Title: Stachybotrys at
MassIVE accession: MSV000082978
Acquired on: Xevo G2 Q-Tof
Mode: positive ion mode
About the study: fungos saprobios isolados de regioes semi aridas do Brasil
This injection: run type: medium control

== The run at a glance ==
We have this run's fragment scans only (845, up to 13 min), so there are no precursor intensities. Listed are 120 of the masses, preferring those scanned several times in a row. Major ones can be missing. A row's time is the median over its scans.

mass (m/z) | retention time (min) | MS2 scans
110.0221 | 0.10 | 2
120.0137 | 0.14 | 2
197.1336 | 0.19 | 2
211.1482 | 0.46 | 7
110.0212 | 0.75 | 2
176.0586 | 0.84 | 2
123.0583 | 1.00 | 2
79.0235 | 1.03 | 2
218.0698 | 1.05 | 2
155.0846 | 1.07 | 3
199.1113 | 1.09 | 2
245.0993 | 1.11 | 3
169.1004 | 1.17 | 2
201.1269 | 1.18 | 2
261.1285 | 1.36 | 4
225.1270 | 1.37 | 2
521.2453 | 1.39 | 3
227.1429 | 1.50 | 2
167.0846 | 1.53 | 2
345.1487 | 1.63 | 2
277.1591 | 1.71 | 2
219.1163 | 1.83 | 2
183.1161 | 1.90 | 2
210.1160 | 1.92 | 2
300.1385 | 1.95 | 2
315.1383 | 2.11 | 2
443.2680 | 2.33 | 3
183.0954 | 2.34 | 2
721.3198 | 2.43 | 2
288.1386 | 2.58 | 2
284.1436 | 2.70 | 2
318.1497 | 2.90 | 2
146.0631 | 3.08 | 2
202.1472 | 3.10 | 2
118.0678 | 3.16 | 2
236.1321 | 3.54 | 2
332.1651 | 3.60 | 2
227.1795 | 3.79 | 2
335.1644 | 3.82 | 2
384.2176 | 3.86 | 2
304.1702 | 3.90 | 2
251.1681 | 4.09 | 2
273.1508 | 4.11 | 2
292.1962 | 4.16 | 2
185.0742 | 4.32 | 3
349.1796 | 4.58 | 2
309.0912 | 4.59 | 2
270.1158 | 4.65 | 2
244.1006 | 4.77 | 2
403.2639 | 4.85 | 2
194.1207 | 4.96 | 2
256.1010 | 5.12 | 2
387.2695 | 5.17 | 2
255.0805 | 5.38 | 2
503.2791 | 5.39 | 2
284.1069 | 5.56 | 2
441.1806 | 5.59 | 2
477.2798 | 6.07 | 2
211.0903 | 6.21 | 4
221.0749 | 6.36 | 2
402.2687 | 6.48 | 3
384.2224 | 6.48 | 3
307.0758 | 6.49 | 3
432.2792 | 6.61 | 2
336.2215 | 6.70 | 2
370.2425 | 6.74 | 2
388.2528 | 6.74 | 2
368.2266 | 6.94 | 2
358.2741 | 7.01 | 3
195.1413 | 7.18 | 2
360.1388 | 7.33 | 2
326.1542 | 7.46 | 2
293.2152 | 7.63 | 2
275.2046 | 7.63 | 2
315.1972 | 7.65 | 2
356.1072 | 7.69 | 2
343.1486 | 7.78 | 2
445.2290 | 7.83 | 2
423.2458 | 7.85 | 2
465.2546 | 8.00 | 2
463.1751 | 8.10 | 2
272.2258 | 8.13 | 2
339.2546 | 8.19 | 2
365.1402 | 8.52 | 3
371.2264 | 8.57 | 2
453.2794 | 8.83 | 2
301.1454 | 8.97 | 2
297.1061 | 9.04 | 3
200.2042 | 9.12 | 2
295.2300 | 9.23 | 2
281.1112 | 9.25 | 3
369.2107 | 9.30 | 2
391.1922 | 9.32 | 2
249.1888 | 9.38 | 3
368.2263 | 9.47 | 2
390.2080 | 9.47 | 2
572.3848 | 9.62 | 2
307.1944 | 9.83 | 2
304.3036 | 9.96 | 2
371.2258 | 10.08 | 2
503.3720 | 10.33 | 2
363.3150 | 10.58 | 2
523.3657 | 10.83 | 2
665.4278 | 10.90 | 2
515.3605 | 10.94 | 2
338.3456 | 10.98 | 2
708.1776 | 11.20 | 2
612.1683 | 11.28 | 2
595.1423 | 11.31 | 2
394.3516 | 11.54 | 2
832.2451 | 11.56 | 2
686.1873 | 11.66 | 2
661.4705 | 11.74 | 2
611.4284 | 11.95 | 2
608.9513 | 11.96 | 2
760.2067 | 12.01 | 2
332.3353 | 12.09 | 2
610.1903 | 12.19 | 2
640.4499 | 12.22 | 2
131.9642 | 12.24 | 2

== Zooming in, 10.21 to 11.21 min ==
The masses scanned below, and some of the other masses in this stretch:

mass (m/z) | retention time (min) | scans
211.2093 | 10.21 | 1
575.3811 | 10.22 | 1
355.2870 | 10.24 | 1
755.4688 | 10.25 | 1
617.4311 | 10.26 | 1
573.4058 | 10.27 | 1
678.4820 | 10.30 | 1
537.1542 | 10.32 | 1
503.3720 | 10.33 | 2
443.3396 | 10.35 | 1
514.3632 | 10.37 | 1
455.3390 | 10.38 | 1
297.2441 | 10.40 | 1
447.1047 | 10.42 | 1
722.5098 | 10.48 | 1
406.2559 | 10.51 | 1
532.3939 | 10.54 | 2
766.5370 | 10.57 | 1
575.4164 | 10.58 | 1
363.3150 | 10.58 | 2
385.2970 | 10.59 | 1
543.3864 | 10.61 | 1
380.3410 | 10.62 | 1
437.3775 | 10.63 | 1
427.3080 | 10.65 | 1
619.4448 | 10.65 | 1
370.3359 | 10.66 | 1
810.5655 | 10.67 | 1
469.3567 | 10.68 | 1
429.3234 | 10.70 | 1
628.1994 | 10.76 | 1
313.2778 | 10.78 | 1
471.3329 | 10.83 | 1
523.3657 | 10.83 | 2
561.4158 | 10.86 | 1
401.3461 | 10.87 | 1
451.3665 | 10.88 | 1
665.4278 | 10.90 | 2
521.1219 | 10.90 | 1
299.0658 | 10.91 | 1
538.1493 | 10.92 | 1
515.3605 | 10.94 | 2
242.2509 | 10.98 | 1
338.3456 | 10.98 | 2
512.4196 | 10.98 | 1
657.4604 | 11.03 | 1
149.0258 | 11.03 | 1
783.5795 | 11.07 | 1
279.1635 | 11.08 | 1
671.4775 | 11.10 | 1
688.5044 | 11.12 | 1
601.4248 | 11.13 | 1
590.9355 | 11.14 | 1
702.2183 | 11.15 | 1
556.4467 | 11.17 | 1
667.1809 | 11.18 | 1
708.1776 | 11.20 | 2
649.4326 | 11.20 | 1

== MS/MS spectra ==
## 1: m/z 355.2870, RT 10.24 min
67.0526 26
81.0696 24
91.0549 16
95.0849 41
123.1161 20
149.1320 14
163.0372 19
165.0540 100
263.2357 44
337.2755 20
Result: Fragments with one fitting formula: 149.1320 C11H17+, 123.1161 C9H15+, 95.0849 C7H11+, 91.0549 C7H7+, 81.0696 C6H9+. Possible markers: 91.0549 (benzyl or tropylium). No formula scored well. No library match.

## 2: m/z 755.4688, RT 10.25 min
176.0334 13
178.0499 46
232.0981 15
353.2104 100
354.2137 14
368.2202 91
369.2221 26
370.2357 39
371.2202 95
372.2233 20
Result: No formula scored well. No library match.

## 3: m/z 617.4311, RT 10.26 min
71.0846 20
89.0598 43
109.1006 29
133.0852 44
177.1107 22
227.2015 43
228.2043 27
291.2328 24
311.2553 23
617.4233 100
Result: Likely Nonoxynol-9, CCCCCCCCCc1ccc(OCCOCCOCCOCCOCCOCCOCCOCCOCCO)cc1 (C33H60O10, [M+H]+).
Ranked candidates for C33H60O10 [M+H]+:
Nonoxynol-9, CCCCCCCCCc1ccc(OCCOCCOCCOCCOCCOCCOCCOCCOCCO)cc1 (0.78)
CCC(C)CCC(CC)c1ccc(OCCOCCOCCOCCOCCOCCOCCOCCOCCO)cc1 (0.05)
CCCCCCCCCc1ccccc1OCCOCCOCCOCCOCCOCCOCCOCCOCCO (0.03)
something else (0.14)
Peak formulas, by exact mass:
71.0846 C5H11+ from *CCCCC
89.0598 C4H9O2+ from *CCOCCO
109.1006 C8H13+
133.0852 C6H13O3+ from *CCOCCOCCO
177.1107 C8H17O4+ from *CCOCCOCCOCCO
227.2015 C14H27O2+
291.2328 C19H31O2+ from *CCOCCOc1ccc(CCCCCCCCC)cc1
311.2553 C19H35O3+
617.4233 C33H61O10+ (precursor)

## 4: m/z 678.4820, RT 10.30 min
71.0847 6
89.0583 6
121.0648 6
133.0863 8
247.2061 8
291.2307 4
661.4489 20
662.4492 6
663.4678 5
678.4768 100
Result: Losses from the precursor: NH3 to 661.4489. Fragments with one fitting formula: 133.0863 C6H13O3+, 71.0847 C5H11+. Possible markers: 133.0863 (polyethylene glycol unit). No formula scored well. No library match.

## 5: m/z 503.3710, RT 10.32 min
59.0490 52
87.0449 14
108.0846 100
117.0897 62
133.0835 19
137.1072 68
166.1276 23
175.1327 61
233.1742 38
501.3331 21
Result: Fragments with one fitting formula: 137.1072 C8H13N2+, 87.0449 C4H7O2+, 59.0490 C3H7O+. No formula scored well. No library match.

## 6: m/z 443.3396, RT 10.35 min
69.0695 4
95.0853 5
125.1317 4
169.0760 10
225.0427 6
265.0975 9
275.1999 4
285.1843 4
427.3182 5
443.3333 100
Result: Fragments with one fitting formula: 125.1317 C9H17+, 95.0853 C7H11+, 69.0695 C5H9+. No formula scored well. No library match.

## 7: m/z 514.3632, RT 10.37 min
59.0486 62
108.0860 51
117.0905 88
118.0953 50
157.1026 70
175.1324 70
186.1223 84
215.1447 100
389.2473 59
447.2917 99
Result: Fragments with one fitting formula: 59.0486 C3H7O+. No formula scored well. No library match.

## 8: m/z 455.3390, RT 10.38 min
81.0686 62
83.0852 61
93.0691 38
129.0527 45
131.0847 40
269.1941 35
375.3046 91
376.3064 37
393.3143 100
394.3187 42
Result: Fragments with one fitting formula: 131.0847 C10H11+, 93.0691 C7H9+, 83.0852 C6H11+. No formula scored well. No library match.

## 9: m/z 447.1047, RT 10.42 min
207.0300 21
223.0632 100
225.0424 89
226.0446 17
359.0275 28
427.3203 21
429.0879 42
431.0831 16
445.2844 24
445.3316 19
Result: Likely siloxane background ion.

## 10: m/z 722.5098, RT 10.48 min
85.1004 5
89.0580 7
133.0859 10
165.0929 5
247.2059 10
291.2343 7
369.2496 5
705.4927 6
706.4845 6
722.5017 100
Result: Best ion formula, uncertain: C37H72NO12+.
Peak formulas, by exact mass:
85.1004 C6H13+
133.0859 C6H13O3+
247.2059 C17H27O+
722.5017 C37H72NO12+ (precursor)

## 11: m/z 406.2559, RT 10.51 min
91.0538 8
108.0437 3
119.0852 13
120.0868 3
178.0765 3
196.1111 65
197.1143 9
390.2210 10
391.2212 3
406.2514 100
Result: Likely diAMS, CC(C)(c1ccccc1)c1ccc(Nc2ccc(C(C)(C)c3ccccc3)cc2)cc1 (C30H31N, [M+H]+).
Ranked candidates for C30H31N [M+H]+:
diAMS, CC(C)(c1ccccc1)c1ccc(Nc2ccc(C(C)(C)c3ccccc3)cc2)cc1 (0.80)
something else (0.20)
Peak formulas, by exact mass:
91.0538 C7H7+
119.0852 C9H11+ from *C(C)(C)c1ccccc1
196.1111 C14H14N+
390.2210 C29H28N+ (loss of CH4)
406.2514 C30H32N+ (precursor)

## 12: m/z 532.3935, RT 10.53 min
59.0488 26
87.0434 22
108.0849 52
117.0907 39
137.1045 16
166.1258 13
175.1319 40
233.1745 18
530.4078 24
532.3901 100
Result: Fragments with one fitting formula: 87.0434 C4H7O2+, 59.0488 C3H7O+. No formula scored well. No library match.

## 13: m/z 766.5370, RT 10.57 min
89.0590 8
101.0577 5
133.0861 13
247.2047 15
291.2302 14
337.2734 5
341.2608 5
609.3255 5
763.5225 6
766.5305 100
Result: Best ion formula, uncertain: C39H76NO13+.
Peak formulas, by exact mass:
89.0590 C4H9O2+
133.0861 C6H13O3+
247.2047 C17H27O+
291.2302 C19H31O2+
337.2734 C21H37O3+
766.5305 C39H76NO13+ (precursor)

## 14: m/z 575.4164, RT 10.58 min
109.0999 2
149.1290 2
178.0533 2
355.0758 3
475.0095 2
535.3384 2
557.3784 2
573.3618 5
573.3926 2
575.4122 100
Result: No formula scored well. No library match.

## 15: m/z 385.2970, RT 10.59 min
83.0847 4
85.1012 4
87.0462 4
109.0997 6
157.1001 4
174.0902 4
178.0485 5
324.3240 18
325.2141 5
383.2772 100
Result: Ion formula C20H42NaO5+; adduct and structure open. This ion alone may not settle the call.

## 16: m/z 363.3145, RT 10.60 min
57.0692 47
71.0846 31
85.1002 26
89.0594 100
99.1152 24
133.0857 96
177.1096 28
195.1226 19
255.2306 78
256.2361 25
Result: Likely 3,6,9,12-Tetraoxatetracosan-1-ol, CCCCCCCCCCCCOCCOCCOCCOCCO or a close isomer (C20H42O5, [M+H]+). Class: Organooxygen compounds.
Ranked candidates for C20H42O5 [M+H]+:
3,6,9,12-Tetraoxatetracosan-1-ol, CCCCCCCCCCCCOCCOCCOCCOCCO (0.32)
2-[2-[2-[2-(4-methylundecoxy)ethoxy]ethoxy]ethoxy]ethanol, CCCCCCCC(C)CCCOCCOCCOCCOCCO (0.11)
2-[2-[2-[2-(9-methylundecoxy)ethoxy]ethoxy]ethoxy]ethanol, CCC(C)CCCCCCCCOCCOCCOCCOCCO (0.04)
2-[2-[2-[2-(10-methylundecoxy)ethoxy]ethoxy]ethoxy]ethanol, CC(C)CCCCCCCCCOCCOCCOCCOCCO (0.04)
2-[2-[2-[2-(8-ethyldecoxy)ethoxy]ethoxy]ethoxy]ethanol, CCC(CC)CCCCCCCOCCOCCOCCOCCO (0.03)
something else (0.46)
Peak formulas, by exact mass:
57.0692 C4H9+
71.0846 C5H11+
85.1002 C6H13+
195.1226 C8H19O5+

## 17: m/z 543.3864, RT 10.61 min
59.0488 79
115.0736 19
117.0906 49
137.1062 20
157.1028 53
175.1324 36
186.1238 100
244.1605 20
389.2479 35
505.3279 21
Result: Fragments with one fitting formula: 59.0488 C3H7O+. No formula scored well. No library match.

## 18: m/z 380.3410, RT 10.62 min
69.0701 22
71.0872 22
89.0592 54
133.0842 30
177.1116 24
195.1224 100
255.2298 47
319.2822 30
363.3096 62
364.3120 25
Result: Comes out with scan 16, and the two masses fit one molecule, C20H42O5, as [M+H]+ there and [M+NH4]+ here. [M+NH4]+ of C20H42O5; a weak lead is 3,6,9,12-Tetraoxatetracosan-1-ol, CCCCCCCCCCCCOCCOCCOCCOCCO or something close to it. Class: Organooxygen compounds.
Ranked candidates for C20H42O5 [M+NH4]+:
3,6,9,12-Tetraoxatetracosan-1-ol, CCCCCCCCCCCCOCCOCCOCCOCCO (0.43)
something else (0.57)
Peak formulas, by exact mass:
69.0701 C5H9+
195.1224 C8H19O5+
319.2822 C18H39O4+ (loss of C2H7NO)
363.3096 C20H43O5+ (loss of NH3)

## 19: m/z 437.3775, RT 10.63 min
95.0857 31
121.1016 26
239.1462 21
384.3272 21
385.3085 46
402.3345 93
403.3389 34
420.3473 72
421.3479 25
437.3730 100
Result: Best ion formula, uncertain: C26H49N2O3+.
Peak formulas, by exact mass:
95.0857 C7H11+
121.1016 C9H13+
384.3272 C26H42NO+ (loss of 2 H2O + NH3)
402.3345 C26H44NO2+ (loss of H2O + NH3)
420.3473 C26H46NO3+ (loss of NH3)
437.3730 C26H49N2O3+ (precursor)

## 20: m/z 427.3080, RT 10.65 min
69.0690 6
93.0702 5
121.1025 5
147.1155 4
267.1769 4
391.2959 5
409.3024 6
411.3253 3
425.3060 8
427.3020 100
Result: Fragments with one fitting formula: 93.0702 C7H9+, 69.0690 C5H9+. No formula scored well. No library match.

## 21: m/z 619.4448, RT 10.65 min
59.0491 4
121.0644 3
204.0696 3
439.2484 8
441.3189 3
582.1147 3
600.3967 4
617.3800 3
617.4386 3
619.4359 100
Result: Fragments with one fitting formula: 59.0491 C3H7O+. No formula scored well. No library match.

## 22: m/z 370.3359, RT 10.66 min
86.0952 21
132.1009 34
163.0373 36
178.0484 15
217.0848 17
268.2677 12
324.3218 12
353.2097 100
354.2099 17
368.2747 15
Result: Best ion formula, uncertain: C22H44NO3+. Much of the strong signal is not assigned to this ion.

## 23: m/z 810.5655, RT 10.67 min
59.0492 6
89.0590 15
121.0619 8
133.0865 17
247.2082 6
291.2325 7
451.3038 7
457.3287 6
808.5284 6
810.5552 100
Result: Best ion formula, uncertain: C41H80NO14+.

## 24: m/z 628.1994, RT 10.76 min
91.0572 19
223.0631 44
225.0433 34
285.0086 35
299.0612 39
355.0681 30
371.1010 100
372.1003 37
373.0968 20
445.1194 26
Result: Likely siloxane background ion.

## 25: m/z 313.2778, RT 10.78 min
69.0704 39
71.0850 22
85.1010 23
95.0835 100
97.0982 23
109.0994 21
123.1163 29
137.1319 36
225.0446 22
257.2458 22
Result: Ion formula C19H37O3+; adduct and structure open.

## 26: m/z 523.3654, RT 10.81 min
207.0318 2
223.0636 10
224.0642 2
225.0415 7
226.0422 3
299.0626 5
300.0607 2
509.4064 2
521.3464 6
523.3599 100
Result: No formula scored well. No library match.

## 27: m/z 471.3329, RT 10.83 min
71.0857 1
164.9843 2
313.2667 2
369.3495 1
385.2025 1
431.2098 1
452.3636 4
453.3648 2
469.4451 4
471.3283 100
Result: Fragments with one fitting formula: 71.0857 C5H11+. No formula scored well. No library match.

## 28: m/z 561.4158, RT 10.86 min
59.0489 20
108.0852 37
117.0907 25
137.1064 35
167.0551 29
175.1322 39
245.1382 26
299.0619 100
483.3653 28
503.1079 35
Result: Losses from the precursor: C6H6 to 483.3653. Fragments with one fitting formula: 137.1064 C8H13N2+, 59.0489 C3H7O+. No formula scored well. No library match.

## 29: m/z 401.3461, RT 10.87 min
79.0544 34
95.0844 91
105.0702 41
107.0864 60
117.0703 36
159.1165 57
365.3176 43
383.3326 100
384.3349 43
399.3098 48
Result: Ion formula C27H45O2+; adduct and structure open.
Peak formulas, by exact mass:
79.0544 C6H7+
95.0844 C7H11+
105.0702 C8H9+
107.0864 C8H11+
117.0703 C9H9+
159.1165 C12H15+
365.3176 C27H41+ (loss of 2 H2O)
383.3326 C27H43O+ (loss of H2O)

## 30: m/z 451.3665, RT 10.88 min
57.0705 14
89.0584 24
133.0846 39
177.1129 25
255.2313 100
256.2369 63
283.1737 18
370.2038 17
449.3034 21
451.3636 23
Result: Ion formula C24H51O7+; adduct and structure open. This scan alone may not settle the call.

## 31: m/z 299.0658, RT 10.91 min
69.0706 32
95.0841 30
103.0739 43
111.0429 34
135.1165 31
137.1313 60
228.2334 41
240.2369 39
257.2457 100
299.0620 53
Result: Fragments with one fitting formula: 135.1165 C10H15+, 69.0706 C5H9+. No formula scored well. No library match.

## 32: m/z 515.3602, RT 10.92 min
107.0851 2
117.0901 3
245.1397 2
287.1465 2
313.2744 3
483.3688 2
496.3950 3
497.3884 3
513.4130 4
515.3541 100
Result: Fragments with one fitting formula: 107.0851 C8H11+. No formula scored well. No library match.

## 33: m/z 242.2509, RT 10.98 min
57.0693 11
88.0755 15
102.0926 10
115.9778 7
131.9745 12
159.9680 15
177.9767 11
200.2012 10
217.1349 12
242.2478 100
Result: Best ion formula, uncertain: C15H32NO+.

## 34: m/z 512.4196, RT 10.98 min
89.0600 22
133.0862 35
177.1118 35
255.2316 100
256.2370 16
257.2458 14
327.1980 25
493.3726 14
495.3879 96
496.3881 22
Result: Likely formula C26H54O8 ([M+NH4]+, ion C26H58NO8+). Class: Organooxygen compounds.
Ranked candidates for C26H54O8 [M+NH4]+:
Dodecylheptaglycol, CCCCCCCCCCCCOCCOCCOCCOCCOCCOCCOCCO (0.44)
something else (0.56)
Peak formulas, by exact mass:
89.0600 C4H9O2+
133.0862 C6H13O3+
177.1118 C8H17O4+
255.2316 C16H31O2+
257.2458 C16H33O2+
495.3879 C26H55O8+ (loss of NH3)

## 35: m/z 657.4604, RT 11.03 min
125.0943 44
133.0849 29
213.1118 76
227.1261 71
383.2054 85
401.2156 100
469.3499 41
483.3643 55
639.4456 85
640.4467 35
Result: Losses from the precursor: H2O to 639.4456. No formula scored well. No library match.

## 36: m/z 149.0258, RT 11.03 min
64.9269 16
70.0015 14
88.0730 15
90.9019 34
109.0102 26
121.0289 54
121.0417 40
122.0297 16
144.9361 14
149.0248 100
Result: Losses from the precursor: CO to 121.0289. No formula scored well. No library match.

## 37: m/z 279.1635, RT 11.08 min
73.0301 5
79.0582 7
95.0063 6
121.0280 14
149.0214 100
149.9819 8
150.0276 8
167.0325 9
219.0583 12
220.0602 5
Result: Likely formula C16H22O4 ([M+H]+, ion C16H23O4+). Much of the strong signal is not assigned to this ion.

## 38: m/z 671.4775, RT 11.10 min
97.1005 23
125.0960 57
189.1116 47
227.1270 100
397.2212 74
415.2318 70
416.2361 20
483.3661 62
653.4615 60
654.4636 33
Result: Best ion formula, uncertain: C37H67O10+.
Peak formulas, by exact mass:
97.1005 C7H13+
125.0960 C8H13O+
189.1116 C9H17O4+
227.1270 C12H19O4+
397.2212 C21H33O7+
415.2318 C21H35O8+
483.3661 C28H51O6+
653.4615 C37H65O9+ (loss of H2O)

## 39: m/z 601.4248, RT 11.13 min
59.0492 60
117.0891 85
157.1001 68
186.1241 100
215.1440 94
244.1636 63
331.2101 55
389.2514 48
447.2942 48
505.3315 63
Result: Fragments with one fitting formula: 59.0492 C3H7O+. No formula scored well. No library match.

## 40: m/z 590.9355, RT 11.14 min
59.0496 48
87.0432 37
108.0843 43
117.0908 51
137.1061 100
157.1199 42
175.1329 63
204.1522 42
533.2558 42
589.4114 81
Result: Fragments with one fitting formula: 87.0432 C4H7O2+, 59.0496 C3H7O+. No formula scored well. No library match.

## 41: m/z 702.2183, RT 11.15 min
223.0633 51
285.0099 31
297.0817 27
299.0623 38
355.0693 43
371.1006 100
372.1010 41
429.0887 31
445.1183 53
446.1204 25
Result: Likely siloxane background ion.

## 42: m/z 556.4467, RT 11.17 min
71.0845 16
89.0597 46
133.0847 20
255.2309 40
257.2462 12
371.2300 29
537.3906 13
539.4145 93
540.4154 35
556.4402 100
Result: [M+NH4]+ of C28H58O9; a weak lead is Octaethylene glycol monododecyl ether, CCCCCCCCCCCCOCCOCCOCCOCCOCCOCCOCCOCCO or something close to it.
Peak formulas, by exact mass:
71.0845 C5H11+
89.0597 C4H9O2+
133.0847 C6H13O3+
255.2309 C16H31O2+
257.2462 C16H33O2+
539.4145 C28H59O9+ (loss of NH3)
556.4402 C28H62NO9+ (precursor)

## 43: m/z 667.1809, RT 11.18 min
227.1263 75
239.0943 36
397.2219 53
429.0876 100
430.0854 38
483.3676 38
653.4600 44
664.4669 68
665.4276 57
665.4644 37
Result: Likely siloxane background ion. This scan alone may not settle the call.

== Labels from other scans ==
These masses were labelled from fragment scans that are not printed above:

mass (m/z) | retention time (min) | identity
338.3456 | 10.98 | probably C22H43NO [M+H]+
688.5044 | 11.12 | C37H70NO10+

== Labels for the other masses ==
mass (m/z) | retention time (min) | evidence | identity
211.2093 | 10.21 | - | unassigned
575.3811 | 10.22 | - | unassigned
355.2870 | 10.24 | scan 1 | unassigned
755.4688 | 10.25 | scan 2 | unassigned
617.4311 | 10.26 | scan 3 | likely Nonoxynol-9, C33H60O10 [M+H]+, usually a lab contaminant
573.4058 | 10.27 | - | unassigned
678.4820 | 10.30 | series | probably an ethoxylated polymer, one of a series with steps of C2H4O
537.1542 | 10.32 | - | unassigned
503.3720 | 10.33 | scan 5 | unassigned
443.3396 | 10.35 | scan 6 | unassigned
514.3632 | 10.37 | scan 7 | unassigned
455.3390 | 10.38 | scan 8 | unassigned
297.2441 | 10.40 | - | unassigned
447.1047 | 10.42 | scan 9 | probably a siloxane background ion
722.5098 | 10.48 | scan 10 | tentatively C37H72NO12+, in a PEG-type series, so probably a contaminant
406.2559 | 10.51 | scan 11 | likely diAMS, C30H31N [M+H]+, usually a lab contaminant
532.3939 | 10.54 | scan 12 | unassigned
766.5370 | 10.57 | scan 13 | tentatively C39H76NO13+, in a PEG-type series, so probably a contaminant
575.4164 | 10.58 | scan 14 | unassigned
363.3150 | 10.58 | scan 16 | likely 3,6,9,12-Tetraoxatetracosan-1-ol or an isomer, C20H42O5 [M+H]+, usually a lab contaminant
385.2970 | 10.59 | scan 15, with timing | probably [M+Na]+ of the molecule that gives 363.3150 (likely 3,6,9,12-Tetraoxatetracosan-1-ol or an isomer), usually a lab contaminant
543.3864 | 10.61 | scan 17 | unassigned
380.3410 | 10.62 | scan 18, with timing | probably [M+NH4]+ of the molecule that gives 363.3150 (likely 3,6,9,12-Tetraoxatetracosan-1-ol or an isomer), usually a lab contaminant
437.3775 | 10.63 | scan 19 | tentatively C26H49N2O3+
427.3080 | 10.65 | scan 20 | unassigned
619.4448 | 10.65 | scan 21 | unassigned
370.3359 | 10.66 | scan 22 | tentatively C22H44NO3+ (the spectrum may be mixed)
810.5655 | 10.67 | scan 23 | tentatively C41H80NO14+, in a PEG-type series, so probably a contaminant
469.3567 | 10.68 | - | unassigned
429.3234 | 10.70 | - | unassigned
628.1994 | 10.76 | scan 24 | probably a siloxane background ion
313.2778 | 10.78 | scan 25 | probably C19H37O3+
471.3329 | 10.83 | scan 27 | unassigned
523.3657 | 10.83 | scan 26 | unassigned
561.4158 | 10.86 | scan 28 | unassigned
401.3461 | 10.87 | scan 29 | C27H45O2+
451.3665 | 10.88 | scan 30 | probably C24H51O7+
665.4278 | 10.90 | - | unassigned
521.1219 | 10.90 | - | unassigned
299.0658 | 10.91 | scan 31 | unassigned
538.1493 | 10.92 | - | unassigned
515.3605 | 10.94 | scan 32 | unassigned
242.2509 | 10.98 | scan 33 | tentatively C15H32NO+
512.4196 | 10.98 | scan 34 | probably C26H54O8 [M+NH4]+
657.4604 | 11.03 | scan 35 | unassigned
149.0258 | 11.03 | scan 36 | unassigned
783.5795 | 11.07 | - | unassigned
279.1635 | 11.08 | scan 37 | probably C16H22O4 [M+H]+ (the spectrum may be mixed)
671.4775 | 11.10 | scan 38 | tentatively C37H67O10+
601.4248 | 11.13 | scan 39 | unassigned
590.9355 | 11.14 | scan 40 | unassigned
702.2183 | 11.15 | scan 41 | probably a siloxane background ion
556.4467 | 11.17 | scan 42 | tentatively Octaethylene glycol monododecyl ether or an isomer, C28H58O9 [M+NH4]+, usually a lab contaminant
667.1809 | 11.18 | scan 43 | probably a siloxane background ion
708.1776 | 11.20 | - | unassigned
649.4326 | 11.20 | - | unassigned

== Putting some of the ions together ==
- At 10.58 min, 3 masses probably come from one molecule, likely 3,6,9,12-Tetraoxatetracosan-1-ol or an isomer (C20H42O5), usually a lab contaminant: 363.3150 [M+H]+, 385.2970 [M+Na]+ and 380.3410 [M+NH4]+.